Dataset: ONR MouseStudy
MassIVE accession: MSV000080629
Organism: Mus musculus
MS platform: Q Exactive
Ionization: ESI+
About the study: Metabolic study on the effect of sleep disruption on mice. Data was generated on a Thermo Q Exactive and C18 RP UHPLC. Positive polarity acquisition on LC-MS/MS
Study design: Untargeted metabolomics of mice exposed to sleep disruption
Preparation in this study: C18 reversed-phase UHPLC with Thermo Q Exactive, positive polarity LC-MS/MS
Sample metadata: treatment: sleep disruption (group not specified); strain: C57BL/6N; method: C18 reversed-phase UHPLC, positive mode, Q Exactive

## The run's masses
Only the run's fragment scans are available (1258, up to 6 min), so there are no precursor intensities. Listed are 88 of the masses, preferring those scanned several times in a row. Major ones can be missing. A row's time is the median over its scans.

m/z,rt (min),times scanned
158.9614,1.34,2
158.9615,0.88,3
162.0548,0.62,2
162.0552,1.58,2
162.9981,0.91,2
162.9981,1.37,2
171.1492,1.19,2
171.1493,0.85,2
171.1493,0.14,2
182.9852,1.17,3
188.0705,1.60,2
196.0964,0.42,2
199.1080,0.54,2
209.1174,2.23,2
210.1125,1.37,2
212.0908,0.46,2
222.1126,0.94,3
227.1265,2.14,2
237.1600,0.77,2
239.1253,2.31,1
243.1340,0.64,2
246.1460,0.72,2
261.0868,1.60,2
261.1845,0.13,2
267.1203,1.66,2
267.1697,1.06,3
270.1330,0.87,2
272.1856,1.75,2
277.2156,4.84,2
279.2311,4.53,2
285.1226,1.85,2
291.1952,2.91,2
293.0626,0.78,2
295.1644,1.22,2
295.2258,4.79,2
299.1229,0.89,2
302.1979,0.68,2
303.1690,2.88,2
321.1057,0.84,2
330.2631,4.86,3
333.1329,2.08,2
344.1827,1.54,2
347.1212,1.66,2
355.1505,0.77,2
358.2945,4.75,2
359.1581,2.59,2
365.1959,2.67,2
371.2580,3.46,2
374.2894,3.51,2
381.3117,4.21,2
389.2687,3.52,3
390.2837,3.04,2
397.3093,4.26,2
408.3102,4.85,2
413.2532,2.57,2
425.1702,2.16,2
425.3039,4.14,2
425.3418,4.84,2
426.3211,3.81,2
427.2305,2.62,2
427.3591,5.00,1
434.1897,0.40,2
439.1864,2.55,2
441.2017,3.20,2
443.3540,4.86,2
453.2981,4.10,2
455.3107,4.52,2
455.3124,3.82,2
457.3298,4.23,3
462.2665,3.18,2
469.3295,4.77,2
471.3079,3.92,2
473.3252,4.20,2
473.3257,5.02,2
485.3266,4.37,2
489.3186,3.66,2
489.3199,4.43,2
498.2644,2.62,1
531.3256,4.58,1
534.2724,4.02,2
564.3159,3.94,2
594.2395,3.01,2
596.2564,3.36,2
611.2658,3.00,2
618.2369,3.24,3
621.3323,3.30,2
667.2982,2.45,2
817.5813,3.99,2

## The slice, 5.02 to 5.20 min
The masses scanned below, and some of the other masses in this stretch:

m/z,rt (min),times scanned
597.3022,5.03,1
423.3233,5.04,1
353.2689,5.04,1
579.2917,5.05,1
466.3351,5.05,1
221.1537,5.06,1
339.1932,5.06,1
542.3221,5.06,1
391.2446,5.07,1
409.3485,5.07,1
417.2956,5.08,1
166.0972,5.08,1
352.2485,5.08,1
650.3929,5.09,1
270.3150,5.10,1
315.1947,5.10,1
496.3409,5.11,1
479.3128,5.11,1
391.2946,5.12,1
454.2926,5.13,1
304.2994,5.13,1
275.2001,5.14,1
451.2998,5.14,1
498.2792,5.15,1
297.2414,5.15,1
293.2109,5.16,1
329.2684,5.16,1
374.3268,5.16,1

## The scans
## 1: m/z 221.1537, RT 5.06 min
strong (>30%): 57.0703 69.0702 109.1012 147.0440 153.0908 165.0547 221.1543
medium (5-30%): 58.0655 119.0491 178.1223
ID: The ion is C14H21O2+.
Peak formulas, by exact mass:
57.0703 C4H9+
69.0702 C5H9+
109.1012 C8H13+
119.0491 C8H7O+
153.0908 C9H13O2+
221.1543 C14H21O2+ precursor

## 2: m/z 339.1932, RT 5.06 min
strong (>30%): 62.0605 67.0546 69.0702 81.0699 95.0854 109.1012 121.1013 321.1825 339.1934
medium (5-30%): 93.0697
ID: Ion C20H28NaO3+, likely [M+Na]+ of C20H28O3; structure open.
Peak formulas, by exact mass:
67.0546 C5H7+
69.0702 C5H9+
81.0699 C6H9+
93.0697 C7H9+
95.0854 C7H11+
109.1012 C8H13+
321.1825 C20H26NaO2+
339.1934 C20H28NaO3+ precursor

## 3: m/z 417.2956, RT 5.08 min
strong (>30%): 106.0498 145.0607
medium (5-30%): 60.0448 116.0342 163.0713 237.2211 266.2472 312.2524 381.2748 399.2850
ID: Ion C21H41N2O6+, likely [M+H]+ of C21H40N2O6; structure open. Class: Carboxylic acids and derivatives.
Ranked candidates for C21H40N2O6 [M+H]+:
CCCCCCCCCCCCCC(O)CC(=O)NCC(=O)NC(CO)C(=O)O (in silico) (15%)
CC(C)CCCCCCCCCCC(O)CC(=O)NCC(=O)NC(CO)C(=O)O (in silico) (6%)
not listed (79%)
Peak formulas, by exact mass:
60.0448 C2H6NO+
106.0498 C3H8NO3+
116.0342 C4H6NO3+
145.0607 C5H9N2O3+
163.0713 C5H11N2O4+
237.2211 C16H29O+
266.2472 C17H32NO+
312.2524 C18H34NO3+
381.2748 C21H37N2O4+
399.2850 C21H39N2O5+

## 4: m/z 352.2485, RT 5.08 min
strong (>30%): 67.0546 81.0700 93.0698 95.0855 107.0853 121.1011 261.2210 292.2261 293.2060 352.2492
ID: The ion is C20H34NO4+.
Peak formulas, by exact mass:
67.0546 C5H7+
81.0700 C6H9+
93.0698 C7H9+
95.0855 C7H11+
107.0853 C8H11+
261.2210 C18H29O+
292.2261 C18H30NO2+
352.2492 C20H34NO4+ precursor

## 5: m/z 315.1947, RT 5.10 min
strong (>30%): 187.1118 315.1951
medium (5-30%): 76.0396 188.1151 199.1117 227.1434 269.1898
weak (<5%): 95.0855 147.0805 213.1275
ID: C20H26O3, seen as [M+H]+. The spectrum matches 1,4a-dimethyl-9-oxo-7-propan-2-yl-3,4,10,10a-tetrahydro-2H-phenanthrene-1-carboxylic acid, C1(C)(C(=O)O)CCCC2(C)c3ccc(C(C)C)cc3C(=O)CC12 (MSI level 2).
Peak formulas, by exact mass:
147.0805 C10H11O+
187.1118 C13H15O+
199.1117 C14H15O+
213.1275 C15H17O+
227.1434 C16H19O+
269.1898 C19H25O+
315.1951 C20H27O3+ precursor

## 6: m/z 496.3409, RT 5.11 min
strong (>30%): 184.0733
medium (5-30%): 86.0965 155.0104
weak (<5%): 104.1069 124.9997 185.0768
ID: LPC 16:0, C24H50NO7P, [M+H]+; lysophosphatidylcholine by its class-specific fragments. The spectrum gives chain length, not branching or attachment site.
Peak formulas, by exact mass:
86.0965 C5H12N+
104.1069 C5H14NO+
124.9997 C2H6O4P+
155.0104 C3H8O5P+
184.0733 C5H15NO4P+

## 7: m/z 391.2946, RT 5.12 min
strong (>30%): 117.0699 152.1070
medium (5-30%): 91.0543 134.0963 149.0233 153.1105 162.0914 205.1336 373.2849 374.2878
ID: The ion is C23H39N2O3+.
Peak formulas, by exact mass:
91.0543 C7H7+
117.0699 C9H9+
134.0963 C9H12N+
149.0233 C8H5O3+
152.1070 C9H14NO+
162.0914 C10H12NO+
205.1336 C12H17N2O+
373.2849 C23H37N2O2+

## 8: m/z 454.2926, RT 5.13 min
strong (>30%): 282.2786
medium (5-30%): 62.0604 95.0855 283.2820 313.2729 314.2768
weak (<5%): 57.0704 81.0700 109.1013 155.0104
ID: Tentative: LPE 16:0 (C21H44NO7P, [M+H]+).
Peak formulas, by exact mass:
57.0704 C4H9+
62.0604 C2H8NO+
81.0700 C6H9+
95.0855 C7H11+
109.1013 C8H13+
155.0104 C3H8O5P+
282.2786 C18H36NO+
313.2729 C19H37O3+

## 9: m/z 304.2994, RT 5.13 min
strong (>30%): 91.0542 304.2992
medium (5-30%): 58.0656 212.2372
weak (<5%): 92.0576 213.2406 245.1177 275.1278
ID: Benzododecinium, CCCCCCCCCCCC[N+](C)(C)Cc1ccccc1 or a close isomer (C21H38N, [M]+).
Peak formulas, by exact mass:
58.0656 C3H8N+
91.0542 C7H7+
212.2372 C14H30N+
304.2992 C21H38N+ precursor

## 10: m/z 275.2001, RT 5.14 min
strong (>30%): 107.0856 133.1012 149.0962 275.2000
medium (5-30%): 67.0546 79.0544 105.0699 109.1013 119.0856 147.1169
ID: The ion is C18H27O2+.
Peak formulas, by exact mass:
67.0546 C5H7+
79.0544 C6H7+
105.0699 C8H9+
107.0856 C8H11+
109.1013 C8H13+
119.0856 C9H11+
133.1012 C10H13+
147.1169 C11H15+
149.0962 C10H13O+
275.2000 C18H27O2+ precursor

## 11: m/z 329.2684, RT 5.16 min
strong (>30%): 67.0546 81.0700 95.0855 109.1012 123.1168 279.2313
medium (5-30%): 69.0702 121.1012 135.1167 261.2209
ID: Ion C19H37O4+, likely [M+H]+ of C19H36O4; structure open.
Peak formulas, by exact mass:
67.0546 C5H7+
69.0702 C5H9+
81.0700 C6H9+
95.0855 C7H11+
109.1012 C8H13+
123.1168 C9H15+
135.1167 C10H15+
261.2209 C18H29O+
279.2313 C18H31O2+

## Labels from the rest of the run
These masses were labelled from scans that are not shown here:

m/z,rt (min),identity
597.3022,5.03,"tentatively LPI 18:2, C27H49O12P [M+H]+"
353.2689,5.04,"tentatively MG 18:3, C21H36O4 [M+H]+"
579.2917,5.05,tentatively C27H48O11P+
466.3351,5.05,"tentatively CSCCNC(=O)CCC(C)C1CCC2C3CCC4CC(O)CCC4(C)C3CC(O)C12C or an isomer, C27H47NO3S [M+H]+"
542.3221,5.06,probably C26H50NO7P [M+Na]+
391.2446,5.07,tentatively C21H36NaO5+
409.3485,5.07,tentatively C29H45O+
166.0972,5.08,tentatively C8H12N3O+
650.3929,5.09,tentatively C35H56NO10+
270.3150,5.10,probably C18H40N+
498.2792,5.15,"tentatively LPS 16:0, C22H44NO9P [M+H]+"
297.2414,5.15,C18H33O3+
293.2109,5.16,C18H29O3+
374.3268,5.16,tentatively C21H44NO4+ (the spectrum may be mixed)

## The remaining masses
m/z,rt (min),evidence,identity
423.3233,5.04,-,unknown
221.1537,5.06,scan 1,C14H21O2+
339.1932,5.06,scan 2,probably C20H28O3 [M+Na]+
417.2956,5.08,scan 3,probably C21H40N2O6 [M+H]+
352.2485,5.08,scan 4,C20H34NO4+
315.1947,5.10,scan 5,"putatively 1,4a-dimethyl-9-oxo-7-propan-2-yl-3,4,10,10a-tetrahydro-2H-phenanthrene-1-carboxylic acid, C20H26O3 [M+H]+"
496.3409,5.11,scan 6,"LPC 16:0, C24H50NO7P [M+H]+"
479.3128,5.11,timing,probably [M+H-NH3]+ of the molecule that gives 496.3409 (LPC 16:0)
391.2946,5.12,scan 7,C23H39N2O3+
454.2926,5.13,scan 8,"tentatively LPE 16:0 or an isomer, C21H44NO7P [M+H]+"
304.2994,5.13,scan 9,"Benzododecinium or an isomer, C21H38N [M]+, usually a lab contaminant"
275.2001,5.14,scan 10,C18H27O2+
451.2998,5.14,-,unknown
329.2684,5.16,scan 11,probably C19H36O4 [M+H]+

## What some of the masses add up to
- At 5.11 min, 2 masses probably come from one molecule, LPC 16:0 (C24H50NO7P): 496.3409 [M+H]+ and 479.3128 [M+H-NH3]+.